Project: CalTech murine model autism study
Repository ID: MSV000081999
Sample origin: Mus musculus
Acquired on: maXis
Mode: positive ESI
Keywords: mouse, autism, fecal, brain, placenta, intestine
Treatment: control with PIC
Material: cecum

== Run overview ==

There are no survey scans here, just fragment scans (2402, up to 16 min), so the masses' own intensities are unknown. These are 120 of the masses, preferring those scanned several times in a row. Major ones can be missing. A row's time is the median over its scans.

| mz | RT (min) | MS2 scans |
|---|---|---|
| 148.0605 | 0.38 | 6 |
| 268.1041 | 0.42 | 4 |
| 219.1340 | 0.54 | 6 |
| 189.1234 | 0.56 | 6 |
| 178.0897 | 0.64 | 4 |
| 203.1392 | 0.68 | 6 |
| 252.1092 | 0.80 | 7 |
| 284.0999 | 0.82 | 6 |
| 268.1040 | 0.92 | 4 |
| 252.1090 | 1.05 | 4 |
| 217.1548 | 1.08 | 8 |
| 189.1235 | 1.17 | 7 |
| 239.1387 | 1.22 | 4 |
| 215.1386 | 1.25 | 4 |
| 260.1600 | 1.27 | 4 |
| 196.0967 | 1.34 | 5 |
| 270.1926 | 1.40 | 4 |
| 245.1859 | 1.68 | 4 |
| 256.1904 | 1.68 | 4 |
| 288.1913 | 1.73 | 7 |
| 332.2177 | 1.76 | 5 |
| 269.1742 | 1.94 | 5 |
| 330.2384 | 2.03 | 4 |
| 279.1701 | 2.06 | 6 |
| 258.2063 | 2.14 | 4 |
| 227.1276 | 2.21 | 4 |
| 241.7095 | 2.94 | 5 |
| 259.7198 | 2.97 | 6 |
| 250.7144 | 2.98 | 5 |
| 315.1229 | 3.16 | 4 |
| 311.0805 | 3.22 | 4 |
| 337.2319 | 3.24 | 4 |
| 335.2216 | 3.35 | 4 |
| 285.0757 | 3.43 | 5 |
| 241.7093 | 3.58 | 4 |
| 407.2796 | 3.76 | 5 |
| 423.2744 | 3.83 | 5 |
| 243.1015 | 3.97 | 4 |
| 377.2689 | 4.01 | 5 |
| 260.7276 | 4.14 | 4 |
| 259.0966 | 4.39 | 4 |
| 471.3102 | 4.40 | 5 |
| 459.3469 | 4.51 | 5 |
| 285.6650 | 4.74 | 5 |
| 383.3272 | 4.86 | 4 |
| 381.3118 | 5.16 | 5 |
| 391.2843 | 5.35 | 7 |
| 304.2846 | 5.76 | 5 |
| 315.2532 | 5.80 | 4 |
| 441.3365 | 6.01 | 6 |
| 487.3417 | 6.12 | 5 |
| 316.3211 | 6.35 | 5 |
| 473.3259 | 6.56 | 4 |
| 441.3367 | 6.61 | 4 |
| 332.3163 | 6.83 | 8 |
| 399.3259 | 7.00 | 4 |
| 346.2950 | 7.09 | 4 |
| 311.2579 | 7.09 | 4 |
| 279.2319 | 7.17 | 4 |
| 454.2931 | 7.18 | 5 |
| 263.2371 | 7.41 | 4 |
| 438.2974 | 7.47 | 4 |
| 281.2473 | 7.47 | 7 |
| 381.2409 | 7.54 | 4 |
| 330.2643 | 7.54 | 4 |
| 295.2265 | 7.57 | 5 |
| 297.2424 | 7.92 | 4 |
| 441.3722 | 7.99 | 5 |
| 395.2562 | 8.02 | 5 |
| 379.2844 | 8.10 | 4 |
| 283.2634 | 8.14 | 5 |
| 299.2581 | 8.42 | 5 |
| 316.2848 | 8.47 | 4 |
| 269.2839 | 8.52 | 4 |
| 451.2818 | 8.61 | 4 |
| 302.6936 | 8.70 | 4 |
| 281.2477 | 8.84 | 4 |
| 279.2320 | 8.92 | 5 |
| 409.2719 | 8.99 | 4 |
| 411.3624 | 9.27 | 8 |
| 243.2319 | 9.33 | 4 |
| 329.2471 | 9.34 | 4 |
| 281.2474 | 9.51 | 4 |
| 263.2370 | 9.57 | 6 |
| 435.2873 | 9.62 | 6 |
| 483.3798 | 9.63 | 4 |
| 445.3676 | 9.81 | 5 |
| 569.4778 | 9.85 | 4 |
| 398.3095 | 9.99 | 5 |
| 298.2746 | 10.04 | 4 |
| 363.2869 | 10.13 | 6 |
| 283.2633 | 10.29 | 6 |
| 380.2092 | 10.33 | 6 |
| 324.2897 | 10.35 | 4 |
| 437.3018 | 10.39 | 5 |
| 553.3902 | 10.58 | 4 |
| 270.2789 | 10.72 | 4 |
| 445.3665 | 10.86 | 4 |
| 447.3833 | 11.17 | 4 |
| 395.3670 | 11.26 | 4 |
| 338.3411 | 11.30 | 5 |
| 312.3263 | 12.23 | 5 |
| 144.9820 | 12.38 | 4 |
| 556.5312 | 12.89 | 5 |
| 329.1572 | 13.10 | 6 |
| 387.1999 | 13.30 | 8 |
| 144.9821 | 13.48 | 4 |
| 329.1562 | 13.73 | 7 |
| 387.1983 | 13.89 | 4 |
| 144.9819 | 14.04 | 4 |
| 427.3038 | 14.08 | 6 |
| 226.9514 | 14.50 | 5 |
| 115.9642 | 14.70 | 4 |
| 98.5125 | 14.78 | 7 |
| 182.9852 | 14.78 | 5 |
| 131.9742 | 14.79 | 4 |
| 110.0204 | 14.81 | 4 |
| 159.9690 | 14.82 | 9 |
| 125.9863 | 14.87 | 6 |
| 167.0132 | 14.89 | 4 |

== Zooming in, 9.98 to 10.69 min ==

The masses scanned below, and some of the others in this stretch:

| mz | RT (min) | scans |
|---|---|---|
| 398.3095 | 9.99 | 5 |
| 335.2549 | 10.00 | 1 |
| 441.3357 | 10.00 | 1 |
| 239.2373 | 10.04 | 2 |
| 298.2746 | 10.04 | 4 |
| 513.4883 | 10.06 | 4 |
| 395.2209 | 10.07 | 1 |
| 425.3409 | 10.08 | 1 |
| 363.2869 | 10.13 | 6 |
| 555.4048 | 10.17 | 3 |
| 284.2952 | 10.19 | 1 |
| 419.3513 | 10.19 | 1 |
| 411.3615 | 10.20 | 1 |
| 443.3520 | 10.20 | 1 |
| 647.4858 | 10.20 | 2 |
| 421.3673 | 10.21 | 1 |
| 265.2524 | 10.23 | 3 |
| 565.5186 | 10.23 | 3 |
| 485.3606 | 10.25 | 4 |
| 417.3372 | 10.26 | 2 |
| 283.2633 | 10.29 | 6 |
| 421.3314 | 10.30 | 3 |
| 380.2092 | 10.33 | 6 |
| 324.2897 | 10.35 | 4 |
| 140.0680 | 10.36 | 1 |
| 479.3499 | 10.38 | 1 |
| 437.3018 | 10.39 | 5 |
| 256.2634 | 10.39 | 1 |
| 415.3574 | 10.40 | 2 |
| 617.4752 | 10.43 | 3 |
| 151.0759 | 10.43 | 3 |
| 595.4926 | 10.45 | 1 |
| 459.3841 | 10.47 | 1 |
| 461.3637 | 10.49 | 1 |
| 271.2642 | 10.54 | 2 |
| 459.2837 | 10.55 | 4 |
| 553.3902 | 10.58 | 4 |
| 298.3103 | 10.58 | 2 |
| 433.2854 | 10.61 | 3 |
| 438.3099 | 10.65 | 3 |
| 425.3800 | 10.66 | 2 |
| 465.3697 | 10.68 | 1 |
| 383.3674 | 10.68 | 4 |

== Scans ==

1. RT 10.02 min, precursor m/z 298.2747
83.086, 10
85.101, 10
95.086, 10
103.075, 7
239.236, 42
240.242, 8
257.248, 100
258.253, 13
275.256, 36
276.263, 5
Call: Ion formula C18H36NO2+; adduct and structure open.
Fragment ions:
- m/z 83.086 C6H11+
- m/z 85.101 C6H13+
- m/z 95.086 C7H11+
- m/z 103.075 C5H11O2+
- m/z 239.236 C16H31O+ (loss of C2H5NO)
- m/z 257.248 C16H33O2+ (loss of C2H3N)

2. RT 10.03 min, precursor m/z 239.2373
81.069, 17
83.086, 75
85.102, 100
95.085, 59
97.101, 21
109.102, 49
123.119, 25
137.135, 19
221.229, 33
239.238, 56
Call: Ion formula C16H31O+; adduct and structure open. May be an in-source fragment.
Fragment ions:
- m/z 81.069 C6H9+
- m/z 83.086 C6H11+
- m/z 85.102 C6H13+
- m/z 95.085 C7H11+
- m/z 97.101 C7H13+
- m/z 109.102 C8H13+
- m/z 239.238 precursor

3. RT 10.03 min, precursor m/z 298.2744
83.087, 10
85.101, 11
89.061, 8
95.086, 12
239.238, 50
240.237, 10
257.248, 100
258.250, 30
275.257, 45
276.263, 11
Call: Ion formula C18H36NO2+; adduct and structure open.
Fragment ions:
- m/z 85.101 C6H13+
- m/z 95.086 C7H11+
- m/z 239.238 C16H31O+ (loss of C2H5NO)
- m/z 257.248 C16H33O2+ (loss of C2H3N)

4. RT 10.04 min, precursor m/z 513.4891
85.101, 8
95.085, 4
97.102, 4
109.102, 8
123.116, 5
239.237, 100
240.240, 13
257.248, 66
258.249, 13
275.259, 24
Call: Ion formula C32H65O4+; adduct and structure open.
Fragment ions:
- m/z 85.101 C6H13+
- m/z 95.085 C7H11+
- m/z 109.102 C8H13+
- m/z 123.116 C9H15+
- m/z 239.237 C16H31O+
- m/z 257.248 C16H33O2+
- m/z 275.259 C16H35O3+

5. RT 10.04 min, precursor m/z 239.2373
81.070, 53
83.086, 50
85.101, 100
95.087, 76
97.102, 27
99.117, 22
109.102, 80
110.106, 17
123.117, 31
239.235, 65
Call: Ion formula C16H31O+; adduct and structure open. May be an in-source fragment.
Fragment ions:
- m/z 81.070 C6H9+
- m/z 83.086 C6H11+
- m/z 85.101 C6H13+
- m/z 97.102 C7H13+
- m/z 99.117 C7H15+
- m/z 109.102 C8H13+
- m/z 123.117 C9H15+
- m/z 239.235 precursor

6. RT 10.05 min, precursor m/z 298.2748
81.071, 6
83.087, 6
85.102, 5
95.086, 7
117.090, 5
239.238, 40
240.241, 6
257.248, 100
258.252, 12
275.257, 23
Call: Ion formula C18H36NO2+; adduct and structure open.
Fragment ions:
- m/z 81.071 C6H9+
- m/z 83.087 C6H11+
- m/z 85.102 C6H13+
- m/z 95.086 C7H11+
- m/z 117.090 C6H13O2+
- m/z 239.238 C16H31O+ (loss of C2H5NO)
- m/z 257.248 C16H33O2+ (loss of C2H3N)

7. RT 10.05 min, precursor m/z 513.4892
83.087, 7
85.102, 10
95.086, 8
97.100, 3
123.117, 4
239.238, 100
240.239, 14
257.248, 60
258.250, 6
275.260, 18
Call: Ion formula C32H65O4+; adduct and structure open.
Fragment ions:
- m/z 83.087 C6H11+
- m/z 85.102 C6H13+
- m/z 95.086 C7H11+
- m/z 123.117 C9H15+
- m/z 239.238 C16H31O+
- m/z 257.248 C16H33O2+
- m/z 275.260 C16H35O3+

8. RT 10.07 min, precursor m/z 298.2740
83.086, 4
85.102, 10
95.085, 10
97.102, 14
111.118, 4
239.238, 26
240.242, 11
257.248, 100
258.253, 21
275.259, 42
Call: Ion formula C18H36NO2+; adduct and structure open.
Fragment ions:
- m/z 85.102 C6H13+
- m/z 95.085 C7H11+
- m/z 97.102 C7H13+
- m/z 111.118 C8H15+
- m/z 239.238 C16H31O+ (loss of C2H5NO)
- m/z 257.248 C16H33O2+ (loss of C2H3N)

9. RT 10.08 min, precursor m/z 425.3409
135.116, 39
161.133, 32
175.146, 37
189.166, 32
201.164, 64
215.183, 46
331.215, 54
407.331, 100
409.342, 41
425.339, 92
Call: Ion formula C29H45O2+; adduct and structure open.
Fragment ions:
- m/z 135.116 C10H15+
- m/z 161.133 C12H17+
- m/z 201.164 C15H21+
- m/z 407.331 C29H43O+ (loss of H2O)
- m/z 425.339 precursor

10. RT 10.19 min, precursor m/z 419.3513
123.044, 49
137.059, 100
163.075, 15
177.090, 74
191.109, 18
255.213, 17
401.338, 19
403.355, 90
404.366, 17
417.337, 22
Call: Best ion formula, uncertain: C27H47O3+.
Fragment ions:
- m/z 123.044 C7H7O2+
- m/z 137.059 C8H9O2+
- m/z 163.075 C10H11O2+
- m/z 177.090 C11H13O2+
- m/z 401.338 C27H45O2+ (loss of H2O)

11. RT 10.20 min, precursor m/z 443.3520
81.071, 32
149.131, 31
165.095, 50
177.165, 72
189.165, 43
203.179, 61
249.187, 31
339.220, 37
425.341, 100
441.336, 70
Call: Best ion formula, uncertain: C29H47O3+. A better scan would help confirm this.

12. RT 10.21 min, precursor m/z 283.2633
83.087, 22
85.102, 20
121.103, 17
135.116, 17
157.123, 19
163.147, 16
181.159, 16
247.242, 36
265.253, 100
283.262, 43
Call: Ion formula C18H35O2+; adduct and structure open.
Fragment ions:
- m/z 83.087 C6H11+
- m/z 85.102 C6H13+
- m/z 135.116 C10H15+
- m/z 157.123 C9H17O2+
- m/z 181.159 C12H21O+
- m/z 247.242 C18H31+ (loss of 2 H2O)
- m/z 265.253 C18H33O+ (loss of H2O)
- m/z 283.262 precursor

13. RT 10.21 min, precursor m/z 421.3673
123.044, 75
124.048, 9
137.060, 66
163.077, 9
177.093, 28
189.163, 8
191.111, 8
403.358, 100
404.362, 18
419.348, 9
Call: Ion C27H49O3+, likely [M+H]+ of C27H48O3; structure open.
Fragment ions:
- m/z 123.044 C7H7O2+
- m/z 137.060 C8H9O2+
- m/z 189.163 C14H21+
- m/z 403.358 C27H47O2+ (loss of H2O)

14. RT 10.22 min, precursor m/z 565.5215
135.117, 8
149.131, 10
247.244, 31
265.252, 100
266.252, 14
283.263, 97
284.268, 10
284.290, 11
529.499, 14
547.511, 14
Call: Ion formula C36H69O4+; adduct and structure open.
Fragment ions:
- m/z 135.117 C10H15+
- m/z 149.131 C11H17+
- m/z 247.244 C18H31+
- m/z 265.252 C18H33O+
- m/z 283.263 C18H35O2+
- m/z 529.499 C36H65O2+ (loss of 2 H2O)
- m/z 547.511 C36H67O3+ (loss of H2O)

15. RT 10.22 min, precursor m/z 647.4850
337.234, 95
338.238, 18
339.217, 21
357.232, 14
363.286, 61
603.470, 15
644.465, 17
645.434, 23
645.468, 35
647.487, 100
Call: Formula candidates: C34H67N2O9+, score 0.09.

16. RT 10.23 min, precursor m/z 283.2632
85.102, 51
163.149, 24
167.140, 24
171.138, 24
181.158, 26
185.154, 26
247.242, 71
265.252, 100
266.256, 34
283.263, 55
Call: Ion formula C18H35O2+; adduct and structure open.
Fragment ions:
- m/z 85.102 C6H13+
- m/z 171.138 C10H19O2+
- m/z 181.158 C12H21O+
- m/z 185.154 C11H21O2+ (loss of C7H14)
- m/z 247.242 C18H31+ (loss of 2 H2O)
- m/z 265.252 C18H33O+ (loss of H2O)
- m/z 283.263 precursor

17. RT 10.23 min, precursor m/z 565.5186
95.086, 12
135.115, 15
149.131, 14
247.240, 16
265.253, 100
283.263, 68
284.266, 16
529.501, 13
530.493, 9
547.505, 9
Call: Ion formula C36H69O4+; adduct and structure open.
Fragment ions:
- m/z 95.086 C7H11+
- m/z 149.131 C11H17+
- m/z 265.253 C18H33O+
- m/z 283.263 C18H35O2+
- m/z 529.501 C36H65O2+ (loss of 2 H2O)
- m/z 547.505 C36H67O3+ (loss of H2O)

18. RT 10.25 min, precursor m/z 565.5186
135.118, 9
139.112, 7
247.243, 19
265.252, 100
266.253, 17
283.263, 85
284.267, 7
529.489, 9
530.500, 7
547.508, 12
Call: Ion formula C36H69O4+; adduct and structure open.
Fragment ions:
- m/z 139.112 C9H15O+
- m/z 247.243 C18H31+
- m/z 265.252 C18H33O+
- m/z 283.263 C18H35O2+
- m/z 547.508 C36H67O3+ (loss of H2O)

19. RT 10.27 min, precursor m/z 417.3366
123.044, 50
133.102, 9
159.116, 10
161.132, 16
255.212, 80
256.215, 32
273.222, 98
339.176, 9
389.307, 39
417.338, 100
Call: Ion formula C27H45O3+; adduct and structure open. Likely class: Steroids and steroid derivatives.
Fragment ions:
- m/z 123.044 C7H7O2+
- m/z 133.102 C10H13+
- m/z 159.116 C12H15+
- m/z 161.132 C12H17+
- m/z 255.212 C19H27+
- m/z 273.222 C19H29O+
- m/z 389.307 C25H41O3+ (loss of C2H4)
- m/z 417.338 precursor
Chance of each structure for C27H44O3 [M+H]+:
- Tigogenin, CC1CCC2(OC1)OC1CC3C4CCC5CC(O)CCC5(C)C4CCC3(C)C1C2C: 0.25
- CC1=C(CCC(C)CO)OC2CC3C4CCC5CC(O)CCC5(C)C4CCC3(C)C12: 0.11
- CC1CCC2(OC1)OC1CC3C4CCC5CCC(O)CC5(C)C4CCC3(C)C1C2C: 0.10
- CC1CCC2(OC1)OC1CC3C4CCC5CCCCC5(C)C4CC(O)C3(C)C1C2C: 0.03
- CC1CCC2(OC1)OC1CC3C4CCC5C(O)CCCC5(C)C4CCC3(C)C1C2C: 0.03
- none of these: 0.48

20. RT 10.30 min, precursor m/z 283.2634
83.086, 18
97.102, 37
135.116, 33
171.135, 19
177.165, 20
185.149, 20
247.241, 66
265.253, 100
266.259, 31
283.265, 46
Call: Ion formula C18H35O2+; adduct and structure open.
Fragment ions:
- m/z 83.086 C6H11+
- m/z 97.102 C7H13+
- m/z 135.116 C10H15+
- m/z 247.241 C18H31+ (loss of 2 H2O)
- m/z 265.253 C18H33O+ (loss of H2O)
- m/z 283.265 precursor

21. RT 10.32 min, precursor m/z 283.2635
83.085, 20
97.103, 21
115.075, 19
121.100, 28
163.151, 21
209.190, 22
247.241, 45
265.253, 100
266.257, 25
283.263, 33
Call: Ion formula C18H35O2+; adduct and structure open.
Fragment ions:
- m/z 83.085 C6H11+
- m/z 115.075 C6H11O2+
- m/z 121.100 C9H13+
- m/z 209.190 C14H25O+ (loss of C4H10O)
- m/z 247.241 C18H31+ (loss of 2 H2O)
- m/z 265.253 C18H33O+ (loss of H2O)
- m/z 283.263 precursor

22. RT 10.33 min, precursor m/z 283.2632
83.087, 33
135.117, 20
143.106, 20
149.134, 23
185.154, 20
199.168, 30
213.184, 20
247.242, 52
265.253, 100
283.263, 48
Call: Ion formula C18H35O2+; adduct and structure open.
Fragment ions:
- m/z 83.087 C6H11+
- m/z 135.117 C10H15+
- m/z 143.106 C8H15O2+
- m/z 185.154 C11H21O2+ (loss of C7H14)
- m/z 199.168 C12H23O2+ (loss of C6H12)
- m/z 213.184 C13H25O2+ (loss of C5H10)
- m/z 247.242 C18H31+ (loss of 2 H2O)
- m/z 265.253 C18H33O+ (loss of H2O)
- m/z 283.263 precursor

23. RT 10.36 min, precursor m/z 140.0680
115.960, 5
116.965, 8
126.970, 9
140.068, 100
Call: Best ion formula, uncertain: C5H11NNaO2+. This ion alone may not settle the call.

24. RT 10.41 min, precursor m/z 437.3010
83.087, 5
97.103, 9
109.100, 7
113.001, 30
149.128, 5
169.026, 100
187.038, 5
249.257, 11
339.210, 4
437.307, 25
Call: Fragments with one fitting formula: 149.128 C6H17N2O2+, 83.087 C6H11+.

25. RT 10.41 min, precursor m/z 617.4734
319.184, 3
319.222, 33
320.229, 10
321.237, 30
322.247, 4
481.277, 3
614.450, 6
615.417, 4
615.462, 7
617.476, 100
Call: Ion C36H66NaO6+, likely [M+Na]+ of C36H66O6; structure open. A better scan would help confirm this.
Fragment ions:
- m/z 319.222 C18H32NaO3+
- m/z 321.237 C18H34NaO3+
- m/z 617.476 precursor

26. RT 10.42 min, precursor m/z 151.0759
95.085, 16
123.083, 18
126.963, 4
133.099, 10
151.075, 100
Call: Ion C9H11O2+, likely [M+H]+ of C9H10O2; structure open.

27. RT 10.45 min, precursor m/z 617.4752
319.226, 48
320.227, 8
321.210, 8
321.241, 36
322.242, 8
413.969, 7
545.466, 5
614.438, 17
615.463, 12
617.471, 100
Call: Ion C36H66NaO6+, likely [M+Na]+ of C36H66O6; structure open. A better scan would help confirm this.

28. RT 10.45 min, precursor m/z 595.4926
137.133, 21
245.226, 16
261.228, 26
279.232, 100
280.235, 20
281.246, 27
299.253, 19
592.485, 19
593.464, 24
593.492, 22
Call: Comes out with scan 25, and the two masses fit one molecule, C36H66O6, as [M+Na]+ there and [M+H]+ here. The ion is then C36H67O6+.

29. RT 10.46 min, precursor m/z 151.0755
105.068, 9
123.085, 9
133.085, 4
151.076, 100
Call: Ion formula C9H11O2+; adduct and structure open. A better scan would help confirm this.

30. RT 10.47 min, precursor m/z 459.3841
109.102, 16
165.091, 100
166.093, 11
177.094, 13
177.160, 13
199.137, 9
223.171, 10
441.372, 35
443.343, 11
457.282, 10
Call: Ion formula C30H51O3+; adduct and structure open.
Fragment ions:
- m/z 109.102 C8H13+
- m/z 165.091 C10H13O2+
- m/z 441.372 C30H49O2+ (loss of H2O)

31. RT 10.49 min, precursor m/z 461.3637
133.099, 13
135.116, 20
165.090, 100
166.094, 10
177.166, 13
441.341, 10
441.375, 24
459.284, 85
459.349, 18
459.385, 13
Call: Best ion formula, uncertain: C29H49O4+.

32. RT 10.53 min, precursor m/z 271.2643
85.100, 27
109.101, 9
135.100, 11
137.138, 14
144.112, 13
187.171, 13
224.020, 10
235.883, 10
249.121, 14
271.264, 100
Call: Best ion formula, uncertain: C17H35O2+.

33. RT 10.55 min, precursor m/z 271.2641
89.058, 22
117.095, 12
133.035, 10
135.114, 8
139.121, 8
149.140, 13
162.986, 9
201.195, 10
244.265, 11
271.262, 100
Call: Best ion formula, uncertain: C17H35O2+. A better scan would help confirm this.

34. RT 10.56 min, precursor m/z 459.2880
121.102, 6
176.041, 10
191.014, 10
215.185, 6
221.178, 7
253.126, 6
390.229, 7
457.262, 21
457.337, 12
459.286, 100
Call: Fragments with one fitting formula: 121.102 C9H13+.

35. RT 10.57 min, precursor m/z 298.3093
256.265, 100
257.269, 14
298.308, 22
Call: Ion C19H40NO+, likely [M+H]+ of C19H39NO; structure open. A better scan would help confirm this.
Fragment ions:
- m/z 256.265 C16H34NO+ (loss of C3H6)
- m/z 298.308 precursor

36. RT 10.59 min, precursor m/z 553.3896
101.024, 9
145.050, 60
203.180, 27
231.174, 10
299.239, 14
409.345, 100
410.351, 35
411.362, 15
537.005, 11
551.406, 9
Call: Fragments with one fitting formula: 101.024 C4H5O3+.

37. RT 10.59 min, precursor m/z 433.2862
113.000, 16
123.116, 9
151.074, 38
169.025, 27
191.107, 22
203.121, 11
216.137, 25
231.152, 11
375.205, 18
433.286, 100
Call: Best ion formula, uncertain: C28H37N2O2+. A better scan would help confirm this.

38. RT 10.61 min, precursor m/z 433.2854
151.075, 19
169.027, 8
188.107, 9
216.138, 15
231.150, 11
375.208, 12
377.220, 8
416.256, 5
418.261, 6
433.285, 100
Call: Ion C28H37N2O2+, likely [M+H]+ of C28H36N2O2; structure open.
Fragment ions:
- m/z 151.075 C9H11O2+
- m/z 188.107 C12H14NO+
- m/z 216.138 C14H18NO+
- m/z 231.150 C14H19N2O+
- m/z 375.208 C24H27N2O2+ (loss of C4H10)
- m/z 377.220 C24H29N2O2+ (loss of C4H8)
- m/z 416.256 C28H34NO2+ (loss of NH3)
- m/z 433.285 precursor
Chance of each structure for C28H36N2O2 [M+H]+:
- CCOc1ccc2c(c1)C(C)=CC(C)(C)N2c1cc(OCC)cc2c1NC(C)(C)C=C2C: 0.44
- none of these: 0.56

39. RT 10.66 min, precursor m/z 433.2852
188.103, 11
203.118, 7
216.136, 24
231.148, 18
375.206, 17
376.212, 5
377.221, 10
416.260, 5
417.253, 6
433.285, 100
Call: Best ion formula, uncertain: C28H37N2O2+. A better scan would help confirm this.
Fragment ions:
- m/z 203.118 C12H15N2O+
- m/z 231.148 C14H19N2O+
- m/z 375.206 C24H27N2O2+ (loss of C4H10)
- m/z 377.221 C24H29N2O2+ (loss of C4H8)
- m/z 416.260 C28H34NO2+ (loss of NH3)
- m/z 417.253 C27H33N2O2+ (loss of CH4)
- m/z 433.285 precursor

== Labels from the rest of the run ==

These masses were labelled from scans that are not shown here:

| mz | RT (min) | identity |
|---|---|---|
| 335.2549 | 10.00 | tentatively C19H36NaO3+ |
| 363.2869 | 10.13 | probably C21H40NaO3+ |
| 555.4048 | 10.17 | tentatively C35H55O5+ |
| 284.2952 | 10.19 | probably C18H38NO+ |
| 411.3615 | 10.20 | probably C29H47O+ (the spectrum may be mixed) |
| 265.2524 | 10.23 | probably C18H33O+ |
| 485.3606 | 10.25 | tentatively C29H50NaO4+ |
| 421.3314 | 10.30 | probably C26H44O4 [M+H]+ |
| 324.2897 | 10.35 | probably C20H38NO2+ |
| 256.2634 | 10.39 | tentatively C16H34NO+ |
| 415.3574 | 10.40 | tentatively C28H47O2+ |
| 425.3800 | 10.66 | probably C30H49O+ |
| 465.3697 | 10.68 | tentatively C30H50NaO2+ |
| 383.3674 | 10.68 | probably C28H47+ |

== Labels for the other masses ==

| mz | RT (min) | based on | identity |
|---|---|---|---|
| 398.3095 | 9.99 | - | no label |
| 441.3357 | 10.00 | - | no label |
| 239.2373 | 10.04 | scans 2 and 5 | C16H31O+ |
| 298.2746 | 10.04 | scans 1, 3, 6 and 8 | C18H36NO2+ |
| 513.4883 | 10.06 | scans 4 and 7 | C32H65O4+ |
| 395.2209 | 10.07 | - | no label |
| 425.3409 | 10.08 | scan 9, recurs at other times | C29H45O2+ (perhaps background, or a peak's tail) |
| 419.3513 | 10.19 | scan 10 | tentatively C27H47O3+ |
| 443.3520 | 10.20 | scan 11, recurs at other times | tentatively C29H47O3+ (perhaps background, or a peak's tail) |
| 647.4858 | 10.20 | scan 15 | no label |
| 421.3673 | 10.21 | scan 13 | probably C27H48O3 [M+H]+ |
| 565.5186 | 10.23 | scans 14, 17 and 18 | C36H69O4+ |
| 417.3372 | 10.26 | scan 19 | C27H45O3+ |
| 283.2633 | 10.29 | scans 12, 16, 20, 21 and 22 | C18H35O2+ |
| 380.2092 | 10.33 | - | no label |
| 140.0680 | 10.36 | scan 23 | tentatively C5H11NNaO2+ |
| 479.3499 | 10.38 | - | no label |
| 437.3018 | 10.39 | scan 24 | no label |
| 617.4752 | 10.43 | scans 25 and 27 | probably C36H66O6 [M+Na]+ |
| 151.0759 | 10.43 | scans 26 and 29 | probably C9H10O2 [M+H]+ |
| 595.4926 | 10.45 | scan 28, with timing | probably [M+H]+ of the molecule that gives 617.4752 (C36H66O6) |
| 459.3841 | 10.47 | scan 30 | C30H51O3+ |
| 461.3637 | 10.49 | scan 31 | tentatively C29H49O4+ |
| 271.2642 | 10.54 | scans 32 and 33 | tentatively C17H35O2+ |
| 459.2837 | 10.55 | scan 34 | no label |
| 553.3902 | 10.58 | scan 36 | no label |
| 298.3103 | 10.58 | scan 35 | probably C19H39NO [M+H]+ |
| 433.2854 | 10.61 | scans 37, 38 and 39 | probably C28H36N2O2 [M+H]+ |
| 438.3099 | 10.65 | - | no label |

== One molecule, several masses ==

- At 10.43 min, 2 masses probably come from one molecule, C36H66O6: 617.4752 [M+Na]+ and 595.4926 [M+H]+.